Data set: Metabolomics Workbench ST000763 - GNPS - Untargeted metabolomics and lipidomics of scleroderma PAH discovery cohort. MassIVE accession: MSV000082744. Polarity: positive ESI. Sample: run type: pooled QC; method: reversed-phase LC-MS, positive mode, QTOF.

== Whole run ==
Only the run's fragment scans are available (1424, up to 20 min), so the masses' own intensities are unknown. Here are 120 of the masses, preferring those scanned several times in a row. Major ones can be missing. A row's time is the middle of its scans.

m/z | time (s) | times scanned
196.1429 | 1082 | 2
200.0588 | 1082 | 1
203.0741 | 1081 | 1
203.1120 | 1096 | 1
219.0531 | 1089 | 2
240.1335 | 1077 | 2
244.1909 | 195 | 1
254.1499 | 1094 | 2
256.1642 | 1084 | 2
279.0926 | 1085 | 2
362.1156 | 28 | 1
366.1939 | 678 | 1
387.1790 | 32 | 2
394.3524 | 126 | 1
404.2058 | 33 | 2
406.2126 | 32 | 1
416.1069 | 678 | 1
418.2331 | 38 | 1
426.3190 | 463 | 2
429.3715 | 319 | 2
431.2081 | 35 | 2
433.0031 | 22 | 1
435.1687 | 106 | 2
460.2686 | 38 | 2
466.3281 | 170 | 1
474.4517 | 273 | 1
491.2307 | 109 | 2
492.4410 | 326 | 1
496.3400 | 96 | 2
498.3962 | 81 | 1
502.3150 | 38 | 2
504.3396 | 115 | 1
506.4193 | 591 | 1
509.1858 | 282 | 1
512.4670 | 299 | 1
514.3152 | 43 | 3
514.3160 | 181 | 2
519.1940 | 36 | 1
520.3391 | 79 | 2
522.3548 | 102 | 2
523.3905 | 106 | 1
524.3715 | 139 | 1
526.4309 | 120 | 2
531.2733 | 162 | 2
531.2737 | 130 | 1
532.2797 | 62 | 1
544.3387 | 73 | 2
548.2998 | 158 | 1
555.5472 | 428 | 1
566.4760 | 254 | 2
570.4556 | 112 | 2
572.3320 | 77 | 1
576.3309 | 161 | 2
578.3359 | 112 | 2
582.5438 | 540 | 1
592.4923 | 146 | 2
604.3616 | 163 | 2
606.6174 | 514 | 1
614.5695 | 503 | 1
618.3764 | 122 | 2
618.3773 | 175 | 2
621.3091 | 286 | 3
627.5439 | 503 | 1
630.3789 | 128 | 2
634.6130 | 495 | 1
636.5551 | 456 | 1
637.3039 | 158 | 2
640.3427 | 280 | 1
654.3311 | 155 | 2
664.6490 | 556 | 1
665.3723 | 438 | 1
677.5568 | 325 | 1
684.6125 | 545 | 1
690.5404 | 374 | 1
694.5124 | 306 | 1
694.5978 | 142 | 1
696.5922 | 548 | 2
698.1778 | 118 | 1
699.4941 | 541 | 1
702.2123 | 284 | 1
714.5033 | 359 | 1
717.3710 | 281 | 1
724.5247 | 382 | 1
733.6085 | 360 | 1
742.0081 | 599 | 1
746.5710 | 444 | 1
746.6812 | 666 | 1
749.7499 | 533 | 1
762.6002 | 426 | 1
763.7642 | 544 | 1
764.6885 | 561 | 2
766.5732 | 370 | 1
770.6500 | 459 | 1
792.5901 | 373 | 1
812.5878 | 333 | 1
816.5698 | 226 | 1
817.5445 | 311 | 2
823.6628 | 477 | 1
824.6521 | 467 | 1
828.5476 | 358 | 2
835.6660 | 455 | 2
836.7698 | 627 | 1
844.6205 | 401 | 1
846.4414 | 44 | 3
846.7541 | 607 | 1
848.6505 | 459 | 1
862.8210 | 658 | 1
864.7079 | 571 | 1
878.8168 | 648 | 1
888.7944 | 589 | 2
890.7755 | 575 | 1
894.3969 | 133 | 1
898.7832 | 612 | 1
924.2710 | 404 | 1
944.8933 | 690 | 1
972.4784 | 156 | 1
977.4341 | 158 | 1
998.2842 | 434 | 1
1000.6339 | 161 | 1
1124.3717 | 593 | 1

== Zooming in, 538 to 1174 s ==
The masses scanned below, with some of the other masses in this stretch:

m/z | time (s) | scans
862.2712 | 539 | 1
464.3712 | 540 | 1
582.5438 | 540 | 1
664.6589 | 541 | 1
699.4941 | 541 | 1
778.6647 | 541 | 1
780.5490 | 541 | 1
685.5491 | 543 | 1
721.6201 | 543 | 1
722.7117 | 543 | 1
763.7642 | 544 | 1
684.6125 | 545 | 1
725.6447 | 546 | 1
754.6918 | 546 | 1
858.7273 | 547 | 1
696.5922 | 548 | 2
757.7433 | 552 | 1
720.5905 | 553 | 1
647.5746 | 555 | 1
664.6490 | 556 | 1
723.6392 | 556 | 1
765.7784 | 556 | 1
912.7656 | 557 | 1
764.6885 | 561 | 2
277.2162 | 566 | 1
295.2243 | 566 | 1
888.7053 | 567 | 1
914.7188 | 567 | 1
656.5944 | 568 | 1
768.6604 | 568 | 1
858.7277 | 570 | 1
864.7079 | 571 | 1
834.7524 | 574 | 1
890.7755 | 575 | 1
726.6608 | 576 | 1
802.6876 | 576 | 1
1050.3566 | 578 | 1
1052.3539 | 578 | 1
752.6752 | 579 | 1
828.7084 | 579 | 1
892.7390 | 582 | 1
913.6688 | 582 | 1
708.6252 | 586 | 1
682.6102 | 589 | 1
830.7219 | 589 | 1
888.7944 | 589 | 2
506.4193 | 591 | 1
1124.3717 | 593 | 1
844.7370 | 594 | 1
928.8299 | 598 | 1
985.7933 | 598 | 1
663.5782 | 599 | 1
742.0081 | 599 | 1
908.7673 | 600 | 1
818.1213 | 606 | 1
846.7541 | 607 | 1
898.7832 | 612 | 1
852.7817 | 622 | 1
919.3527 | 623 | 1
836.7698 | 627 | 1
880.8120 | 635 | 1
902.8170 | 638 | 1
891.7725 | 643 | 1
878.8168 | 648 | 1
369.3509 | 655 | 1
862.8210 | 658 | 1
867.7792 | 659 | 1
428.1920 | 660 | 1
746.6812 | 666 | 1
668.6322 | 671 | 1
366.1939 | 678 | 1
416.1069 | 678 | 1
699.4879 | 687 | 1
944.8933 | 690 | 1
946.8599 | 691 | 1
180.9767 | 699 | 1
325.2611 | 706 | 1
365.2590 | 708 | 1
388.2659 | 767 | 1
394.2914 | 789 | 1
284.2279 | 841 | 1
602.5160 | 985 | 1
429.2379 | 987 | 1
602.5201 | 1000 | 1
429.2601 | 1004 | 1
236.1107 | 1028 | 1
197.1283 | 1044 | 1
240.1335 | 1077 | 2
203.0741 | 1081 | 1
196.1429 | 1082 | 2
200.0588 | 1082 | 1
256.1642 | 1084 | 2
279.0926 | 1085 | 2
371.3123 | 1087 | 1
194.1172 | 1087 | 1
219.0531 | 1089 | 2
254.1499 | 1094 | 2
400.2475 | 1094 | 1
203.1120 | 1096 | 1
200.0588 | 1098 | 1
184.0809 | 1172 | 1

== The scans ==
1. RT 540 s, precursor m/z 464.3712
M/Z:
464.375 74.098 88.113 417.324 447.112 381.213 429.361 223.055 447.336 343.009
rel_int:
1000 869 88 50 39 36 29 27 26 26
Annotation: Ion formula probably C28H50NO4+. This scan alone may not settle the call.

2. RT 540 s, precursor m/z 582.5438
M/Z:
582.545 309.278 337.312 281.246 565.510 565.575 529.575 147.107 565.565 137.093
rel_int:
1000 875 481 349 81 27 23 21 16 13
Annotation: C36H72NO4+; most likely C36H68O4 as [M+NH4]+. No structure assigned.
Fragment ions: 281.246 C18H33O2+; 309.278 C20H37O2+; 337.312 C22H41O2+; 582.545 C36H72NO4+ (precursor)

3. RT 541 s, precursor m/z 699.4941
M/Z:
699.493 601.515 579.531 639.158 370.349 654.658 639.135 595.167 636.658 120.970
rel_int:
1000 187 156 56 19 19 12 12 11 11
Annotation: C37H73NaO8P+; most likely C37H73O8P as [M+Na]+. No structure assigned. This scan alone may not settle the call.
Fragment ions: 579.531 C35H72NaO4+; 601.515 C37H70NaO4+ (loss of H3PO4); 699.493 C37H73NaO8P+ (precursor)

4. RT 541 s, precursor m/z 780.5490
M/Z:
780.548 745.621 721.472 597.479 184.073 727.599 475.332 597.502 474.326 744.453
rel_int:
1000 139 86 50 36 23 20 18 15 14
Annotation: Ion formula probably C42H80NNaO8P+. This spectrum alone may not be enough to confirm it.

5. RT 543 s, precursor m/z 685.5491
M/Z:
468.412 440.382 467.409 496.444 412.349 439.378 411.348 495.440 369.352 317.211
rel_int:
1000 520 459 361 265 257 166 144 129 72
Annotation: Ion formula probably C45H74NaO3+. Another ion of the same compound would help confirm this. Much of the strong signal is not assigned to this ion.

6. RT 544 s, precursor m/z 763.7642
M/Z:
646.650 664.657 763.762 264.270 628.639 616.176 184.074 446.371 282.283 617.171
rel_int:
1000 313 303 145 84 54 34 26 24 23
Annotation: C49H99N2O3+; most likely C49H95NO3 as [M+NH4]+. No structure assigned.
Fragment ions: 264.270 C18H34N+; 646.650 C43H84NO2+; 664.657 C43H86NO3+ (loss of C6H13N); 763.762 C49H99N2O3+ (precursor)

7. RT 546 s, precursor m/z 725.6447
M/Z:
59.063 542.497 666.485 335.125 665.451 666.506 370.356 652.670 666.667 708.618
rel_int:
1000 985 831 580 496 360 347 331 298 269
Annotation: Precursor loses NH3 to 708.618. No confident formula. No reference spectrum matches.

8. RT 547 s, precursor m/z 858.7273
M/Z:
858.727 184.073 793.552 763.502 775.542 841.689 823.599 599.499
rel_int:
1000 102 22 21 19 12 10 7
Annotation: ether phosphatidylcholine; PC O-42:1; C50H100NO7P; [M+H]+. Sum composition; the individual chains are not resolved.
Fragment ions: 184.073 C5H15NO4P+; 858.727 C50H101NO7P+ (precursor)

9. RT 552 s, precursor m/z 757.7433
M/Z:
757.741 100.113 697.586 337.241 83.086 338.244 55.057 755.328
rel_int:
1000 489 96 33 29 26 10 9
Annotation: By mass alone: 100.113 C6H14N+, 83.086 C6H11+. No confident formula. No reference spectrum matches.

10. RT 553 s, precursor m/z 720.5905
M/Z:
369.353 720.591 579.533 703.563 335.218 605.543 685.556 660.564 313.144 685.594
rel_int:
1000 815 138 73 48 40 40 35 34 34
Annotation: [M+NH4]+ of C47H74O4; best candidate, uncertain: CCCCCC(O)C=CC1C(=O)C=CC1CC=CCCCC(=O)OC1CCC2(C)C(=CCC3C2CCC2(C)C(C(C)CCCC(C)C)CCC32)C1.
Chance of each structure for C47H74O4 [M+NH4]+: 0.59 CCCCCC(O)C=CC1C(=O)C=CC1CC=CCCCC(=O)OC1CCC2(C)C(=CCC3C2CCC2(C)C(C(C)CCCC(C)C)CCC32)C1; 0.41 not listed
Fragment ions: 369.353 C27H45+; 579.533 C37H71O4+; 703.563 C47H75O4+ (loss of NH3); 720.591 C47H78NO4+ (precursor)

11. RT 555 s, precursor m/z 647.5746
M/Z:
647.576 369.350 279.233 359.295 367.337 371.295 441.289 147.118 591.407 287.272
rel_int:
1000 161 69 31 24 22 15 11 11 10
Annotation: A weak lead: CE 18:3, C45H74O2, [M+H]+.
Fragment ions: 147.118 C11H15+; 279.233 C18H31O2+; 287.272 C21H35+; 359.295 C24H39O2+; 367.337 C27H43+; 369.350 C27H45+; 371.295 C25H39O2+; 647.576 C45H75O2+ (precursor)

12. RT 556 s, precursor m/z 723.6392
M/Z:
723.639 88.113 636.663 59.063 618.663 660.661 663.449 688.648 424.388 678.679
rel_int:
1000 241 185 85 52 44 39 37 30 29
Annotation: Ion formula probably C47H83N2O3+. Another ion of the same compound would help confirm this.

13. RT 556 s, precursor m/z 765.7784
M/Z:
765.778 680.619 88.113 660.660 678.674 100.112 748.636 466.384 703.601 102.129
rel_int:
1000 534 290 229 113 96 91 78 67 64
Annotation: By mass alone: 100.112 C6H14N+, 88.113 C5H14N+. No confident formula. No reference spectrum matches.

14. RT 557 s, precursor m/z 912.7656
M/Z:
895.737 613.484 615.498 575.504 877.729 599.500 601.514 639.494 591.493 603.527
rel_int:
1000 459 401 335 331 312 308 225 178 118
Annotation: Ion formula probably C57H102NO7+.
Fragment ions: 575.504 C37H67O4+; 599.500 C39H67O4+; 613.484 C39H65O5+; 615.498 C39H67O5+; 877.729 C57H97O6+ (loss of H2O + NH3); 895.737 C57H99O7+ (loss of NH3)

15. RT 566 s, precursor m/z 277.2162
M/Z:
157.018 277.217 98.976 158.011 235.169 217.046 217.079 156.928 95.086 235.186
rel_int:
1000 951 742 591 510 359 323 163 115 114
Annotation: Ion formula probably C18H29O2+. Another ion of the same compound would help confirm this. Much of the strong signal is not assigned to this ion.

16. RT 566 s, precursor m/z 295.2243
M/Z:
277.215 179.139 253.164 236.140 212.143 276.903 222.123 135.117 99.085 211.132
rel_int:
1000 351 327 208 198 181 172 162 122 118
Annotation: Precursor loses H2O to 277.215. No confident formula. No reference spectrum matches.

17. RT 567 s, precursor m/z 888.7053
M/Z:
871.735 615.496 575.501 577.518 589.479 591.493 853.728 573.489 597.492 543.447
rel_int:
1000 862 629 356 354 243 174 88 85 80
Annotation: Composition C57H94NO6+; not identified further.
Fragment ions: 573.489 C37H65O4+; 575.501 C37H67O4+; 577.518 C37H69O4+; 589.479 C37H65O5+; 615.496 C39H67O5+

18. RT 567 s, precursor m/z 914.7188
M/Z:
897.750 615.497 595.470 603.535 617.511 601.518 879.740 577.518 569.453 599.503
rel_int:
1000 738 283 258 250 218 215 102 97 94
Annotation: triacylglycerol; TG 56:11; C59H92O6; [M+NH4]+. Only the total of carbons and double bonds is known.
Fragment ions: 577.518 C37H69O4+; 595.470 C39H63O4+; 599.503 C39H67O4+; 601.518 C39H69O4+; 603.535 C39H71O4+; 615.497 C39H67O5+; 617.511 C39H69O5+

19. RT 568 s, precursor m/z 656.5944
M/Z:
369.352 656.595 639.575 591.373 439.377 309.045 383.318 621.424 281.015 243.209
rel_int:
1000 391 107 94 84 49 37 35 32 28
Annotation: Formula candidates: C43H78NO3+, score 0.19. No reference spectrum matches.

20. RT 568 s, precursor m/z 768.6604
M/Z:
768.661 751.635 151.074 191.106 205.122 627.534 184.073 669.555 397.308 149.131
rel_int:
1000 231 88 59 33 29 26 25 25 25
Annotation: C53H86NO2+; most likely C53H82O2 as [M+NH4]+. No structure assigned. Likely class: Prenol lipids.
Fragment ions: 191.106 C12H15O2+; 205.122 C13H17O2+; 397.308 C27H41O2+; 627.534 C44H69NO+•; 751.635 C53H83O2+ (loss of NH3); 768.661 C53H86NO2+ (precursor)

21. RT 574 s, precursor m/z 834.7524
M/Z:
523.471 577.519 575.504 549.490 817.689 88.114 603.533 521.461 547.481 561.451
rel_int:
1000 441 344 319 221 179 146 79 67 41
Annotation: Ion formula probably C52H100NO6+.
Fragment ions: 523.471 C33H63O4+; 549.490 C35H65O4+; 575.504 C37H67O4+; 577.519 C37H69O4+; 603.533 C39H71O4+

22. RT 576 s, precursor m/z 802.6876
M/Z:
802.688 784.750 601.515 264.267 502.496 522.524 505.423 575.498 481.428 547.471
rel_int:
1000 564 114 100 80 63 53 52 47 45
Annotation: Level 3: TG 47:4 | C50H88O6 | [M+NH4]+.
Fragment ions: 502.496 C34H64NO+; 505.423 C32H57O4+; 522.524 C34H68NO2+; 547.471 C35H63O4+; 802.688 C50H92NO6+ (precursor)

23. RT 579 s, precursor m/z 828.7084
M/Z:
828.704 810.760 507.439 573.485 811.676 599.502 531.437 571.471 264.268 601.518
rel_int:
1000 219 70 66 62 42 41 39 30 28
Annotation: Ion formula probably C52H94NO6+.
Fragment ions: 264.268 C18H34N+; 507.439 C32H59O4+; 571.471 C37H63O4+; 573.485 C37H65O4+; 599.502 C39H67O4+; 601.518 C39H69O4+; 811.676 C52H91O6+ (loss of NH3); 828.704 C52H94NO6+ (precursor)

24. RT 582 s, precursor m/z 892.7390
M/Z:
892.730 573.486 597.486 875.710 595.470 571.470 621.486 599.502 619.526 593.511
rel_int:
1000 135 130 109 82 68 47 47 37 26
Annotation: [M+NH4]+ of TG 54:8, C57H94O6 (rule-based lipid annotation).
Fragment ions: 571.470 C37H63O4+; 573.486 C37H65O4+; 595.470 C39H63O4+; 597.486 C39H65O4+; 599.502 C39H67O4+; 619.526 C39H71O5+; 621.486 C41H65O4+; 875.710 C57H95O6+ (loss of NH3); 892.730 C57H98NO6+ (precursor)

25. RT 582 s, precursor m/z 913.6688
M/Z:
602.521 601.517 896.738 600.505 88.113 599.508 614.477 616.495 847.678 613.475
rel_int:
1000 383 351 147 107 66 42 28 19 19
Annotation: Elutes with scan 24, and the two masses fit one molecule, C57H94O6, as [M+NH4]+ there and [M+K]+ here. That would make the ion C57H94KO6+.
Fragment ions: 600.505 C41H69K+•; 601.517 C39H69O4+; 602.521 C41H71K+•

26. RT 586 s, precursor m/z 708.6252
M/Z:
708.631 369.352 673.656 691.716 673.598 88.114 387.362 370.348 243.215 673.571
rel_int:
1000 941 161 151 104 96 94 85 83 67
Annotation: Ion formula probably C47H82NO3+.
Fragment ions: 369.352 C27H45+; 370.348 C26H44N+; 387.362 C27H47O+; 708.631 C47H82NO3+ (precursor)

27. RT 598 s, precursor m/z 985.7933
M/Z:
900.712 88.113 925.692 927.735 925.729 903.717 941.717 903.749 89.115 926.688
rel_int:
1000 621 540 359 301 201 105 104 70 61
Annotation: Composition C63H105N2O6+; not identified further. Another ion of the same compound would help confirm this.
Fragment ions: 88.113 C5H14N+; 900.712 C58H94NO6+ (loss of C5H11N); 903.717 C57H95N2O6+ (loss of C6H10); 903.749 C59H99O6+ (loss of C4H6N2); 925.729 C61H97O6+ (loss of C2H8N2); 927.735 C60H97NO6+•

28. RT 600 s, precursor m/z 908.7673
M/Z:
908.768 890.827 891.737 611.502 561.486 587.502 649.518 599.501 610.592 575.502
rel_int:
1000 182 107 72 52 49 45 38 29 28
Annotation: Level 3: TG 55:7 | C58H98O6 | [M+NH4]+.
Fragment ions: 561.486 C36H65O4+; 575.502 C37H67O4+; 587.502 C38H67O4+; 599.501 C39H67O4+; 610.592 C42H76NO+; 611.502 C40H67O4+; 649.518 C43H69O4+; 908.768 C58H102NO6+ (precursor)

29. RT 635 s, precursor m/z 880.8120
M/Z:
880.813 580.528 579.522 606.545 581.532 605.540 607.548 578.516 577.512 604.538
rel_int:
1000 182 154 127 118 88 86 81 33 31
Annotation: Ion formula probably C55H108NO6+. What was isolated is the M+2 isotope of that ion.

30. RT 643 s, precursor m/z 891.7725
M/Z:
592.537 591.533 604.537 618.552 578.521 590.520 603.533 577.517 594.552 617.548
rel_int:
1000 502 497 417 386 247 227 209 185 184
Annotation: Ion formula probably C57H104NaO5+.

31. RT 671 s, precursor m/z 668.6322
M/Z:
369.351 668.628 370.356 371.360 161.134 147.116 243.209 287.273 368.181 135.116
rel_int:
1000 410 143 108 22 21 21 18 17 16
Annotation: Lipid: CE 18:1 (C45H78O2, [M+NH4]+).
Fragment ions: 369.351 C27H45+; 668.628 C45H82NO2+ (precursor)

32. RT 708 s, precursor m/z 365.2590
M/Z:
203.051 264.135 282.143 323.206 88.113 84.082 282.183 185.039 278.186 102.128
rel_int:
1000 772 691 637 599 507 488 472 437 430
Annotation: By mass alone: 102.128 C6H16N+, 84.082 C5H10N+. Possible markers: 84.082 (lysine or pipecolate immonium). No confident formula. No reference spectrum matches.

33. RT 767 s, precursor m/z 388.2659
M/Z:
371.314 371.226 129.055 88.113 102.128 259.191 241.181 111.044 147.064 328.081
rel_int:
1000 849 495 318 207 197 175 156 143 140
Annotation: By mass alone: 102.128 C6H16N+, 88.113 C5H14N+. No confident formula. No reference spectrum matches.

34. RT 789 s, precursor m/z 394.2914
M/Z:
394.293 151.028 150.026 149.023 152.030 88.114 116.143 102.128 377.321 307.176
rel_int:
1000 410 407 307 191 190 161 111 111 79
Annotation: By mass alone: 116.143 C7H18N+, 102.128 C6H16N+. No confident formula. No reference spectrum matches.

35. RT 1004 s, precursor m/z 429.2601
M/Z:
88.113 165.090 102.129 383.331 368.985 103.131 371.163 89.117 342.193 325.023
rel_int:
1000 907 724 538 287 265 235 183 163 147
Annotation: By mass alone: 102.129 C6H16N+, 88.113 C5H14N+. No confident formula. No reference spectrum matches.

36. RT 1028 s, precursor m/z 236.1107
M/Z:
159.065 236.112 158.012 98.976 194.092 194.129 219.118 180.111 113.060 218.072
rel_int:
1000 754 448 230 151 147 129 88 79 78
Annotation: [M+NH4]+ of C9H14O6; probably triacetin, CC(=O)OCC(COC(C)=O)OC(C)=O or a near isomer.

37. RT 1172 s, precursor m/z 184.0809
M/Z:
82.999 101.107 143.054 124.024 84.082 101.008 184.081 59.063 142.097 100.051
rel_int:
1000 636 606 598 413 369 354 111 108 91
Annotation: No confident formula. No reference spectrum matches.

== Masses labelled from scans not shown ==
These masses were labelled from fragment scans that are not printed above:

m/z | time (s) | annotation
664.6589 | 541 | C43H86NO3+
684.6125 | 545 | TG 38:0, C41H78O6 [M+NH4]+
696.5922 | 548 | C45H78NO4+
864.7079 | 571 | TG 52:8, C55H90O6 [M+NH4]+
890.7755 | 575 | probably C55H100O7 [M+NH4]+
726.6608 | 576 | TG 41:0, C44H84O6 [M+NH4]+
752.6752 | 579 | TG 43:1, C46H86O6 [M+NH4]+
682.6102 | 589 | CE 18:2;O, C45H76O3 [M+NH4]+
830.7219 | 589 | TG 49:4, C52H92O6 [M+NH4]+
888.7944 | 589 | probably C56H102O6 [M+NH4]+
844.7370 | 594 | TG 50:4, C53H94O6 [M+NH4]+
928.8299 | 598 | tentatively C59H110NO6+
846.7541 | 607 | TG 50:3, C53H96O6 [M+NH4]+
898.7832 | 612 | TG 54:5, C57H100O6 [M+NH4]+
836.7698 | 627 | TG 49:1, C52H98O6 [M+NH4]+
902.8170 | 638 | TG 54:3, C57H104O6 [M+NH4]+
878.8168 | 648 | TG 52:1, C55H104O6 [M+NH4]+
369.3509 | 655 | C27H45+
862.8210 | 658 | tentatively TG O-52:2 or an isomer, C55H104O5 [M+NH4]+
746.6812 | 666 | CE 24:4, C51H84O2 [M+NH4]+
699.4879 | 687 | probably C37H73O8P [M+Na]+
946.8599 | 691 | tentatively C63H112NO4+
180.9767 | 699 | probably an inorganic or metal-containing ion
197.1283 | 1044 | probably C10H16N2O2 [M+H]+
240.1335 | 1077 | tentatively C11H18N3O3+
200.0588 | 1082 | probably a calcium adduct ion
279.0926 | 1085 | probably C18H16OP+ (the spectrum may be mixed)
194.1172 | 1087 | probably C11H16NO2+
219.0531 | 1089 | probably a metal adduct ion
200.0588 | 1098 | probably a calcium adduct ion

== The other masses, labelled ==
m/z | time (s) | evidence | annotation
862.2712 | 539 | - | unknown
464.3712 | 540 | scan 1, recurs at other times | tentatively C28H50NO4+ (perhaps background, or a peak's tail)
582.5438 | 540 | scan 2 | probably C36H68O4 [M+NH4]+
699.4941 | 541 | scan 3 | probably C37H73O8P [M+Na]+
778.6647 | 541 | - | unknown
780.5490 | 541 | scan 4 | tentatively C42H80NNaO8P+
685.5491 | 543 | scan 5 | tentatively C45H74NaO3+ (the spectrum may be mixed)
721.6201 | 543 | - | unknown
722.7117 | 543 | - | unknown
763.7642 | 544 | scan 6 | probably C49H95NO3 [M+NH4]+
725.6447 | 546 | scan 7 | unknown
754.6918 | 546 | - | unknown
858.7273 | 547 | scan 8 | PC O-42:1, C50H100NO7P [M+H]+
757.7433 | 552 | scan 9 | unknown
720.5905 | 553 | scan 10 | tentatively CCCCCC(O)C=CC1C(=O)C=CC1CC=CCCCC(=O)OC1CCC2(C)C(=CCC3C2CCC2(C)C(C(C)CCCC(C)C)CCC32)C1, C47H74O4 [M+NH4]+
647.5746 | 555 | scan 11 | tentatively CE 18:3, C45H74O2 [M+H]+
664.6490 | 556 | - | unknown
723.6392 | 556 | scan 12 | tentatively C47H83N2O3+
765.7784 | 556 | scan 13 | unknown
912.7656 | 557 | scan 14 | tentatively C57H102NO7+
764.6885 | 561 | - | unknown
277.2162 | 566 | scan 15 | tentatively C18H29O2+ (the spectrum may be mixed)
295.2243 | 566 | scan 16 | unknown
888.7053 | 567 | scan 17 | C57H94NO6+
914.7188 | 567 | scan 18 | TG 56:11, C59H92O6 [M+NH4]+
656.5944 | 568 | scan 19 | unknown
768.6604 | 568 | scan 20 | probably C53H82O2 [M+NH4]+
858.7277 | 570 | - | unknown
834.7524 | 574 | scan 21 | tentatively C52H100NO6+
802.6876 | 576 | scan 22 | TG 47:4, C50H88O6 [M+NH4]+
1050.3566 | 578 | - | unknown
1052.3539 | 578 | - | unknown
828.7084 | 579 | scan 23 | tentatively C52H94NO6+
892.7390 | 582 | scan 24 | TG 54:8, C57H94O6 [M+NH4]+
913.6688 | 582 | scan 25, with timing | probably [M+K]+ of the molecule that gives 892.7390 (TG 54:8)
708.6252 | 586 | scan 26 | tentatively C47H82NO3+
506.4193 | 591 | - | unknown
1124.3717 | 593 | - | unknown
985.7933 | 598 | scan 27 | probably C63H105N2O6+
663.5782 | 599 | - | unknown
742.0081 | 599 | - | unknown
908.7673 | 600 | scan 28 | TG 55:7, C58H98O6 [M+NH4]+
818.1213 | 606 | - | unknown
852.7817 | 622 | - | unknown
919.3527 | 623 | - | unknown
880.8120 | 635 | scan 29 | perhaps an isotope peak of C55H108NO6+
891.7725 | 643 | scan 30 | tentatively C57H104NaO5+
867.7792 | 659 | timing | probably [M+Na]+ of the molecule that gives 862.8210 (tentatively TG O-52:2 or an isomer)
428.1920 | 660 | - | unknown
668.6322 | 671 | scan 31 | CE 18:1, C45H78O2 [M+NH4]+
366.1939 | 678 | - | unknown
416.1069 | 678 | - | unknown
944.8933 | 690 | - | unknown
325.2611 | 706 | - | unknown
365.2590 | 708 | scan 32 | unknown
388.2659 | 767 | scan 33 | unknown
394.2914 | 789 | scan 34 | unknown
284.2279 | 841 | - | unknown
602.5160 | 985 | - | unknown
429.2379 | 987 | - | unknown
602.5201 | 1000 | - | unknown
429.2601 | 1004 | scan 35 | unknown
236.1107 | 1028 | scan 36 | likely triacetin or an isomer, C9H14O6 [M+NH4]+
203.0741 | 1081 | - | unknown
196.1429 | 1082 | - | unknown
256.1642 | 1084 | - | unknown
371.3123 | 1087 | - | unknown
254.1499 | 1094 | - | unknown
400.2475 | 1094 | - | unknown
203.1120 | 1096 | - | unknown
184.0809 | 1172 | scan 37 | unknown

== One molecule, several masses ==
- At 582 s, 2 masses probably come from one molecule, TG 54:8 (C57H94O6): 892.7390 [M+NH4]+ and 913.6688 [M+K]+.
- At 658 s, 2 masses probably come from one molecule, tentatively TG O-52:2 or an isomer (C55H104O5): 862.8210 [M+NH4]+ and 867.7792 [M+Na]+.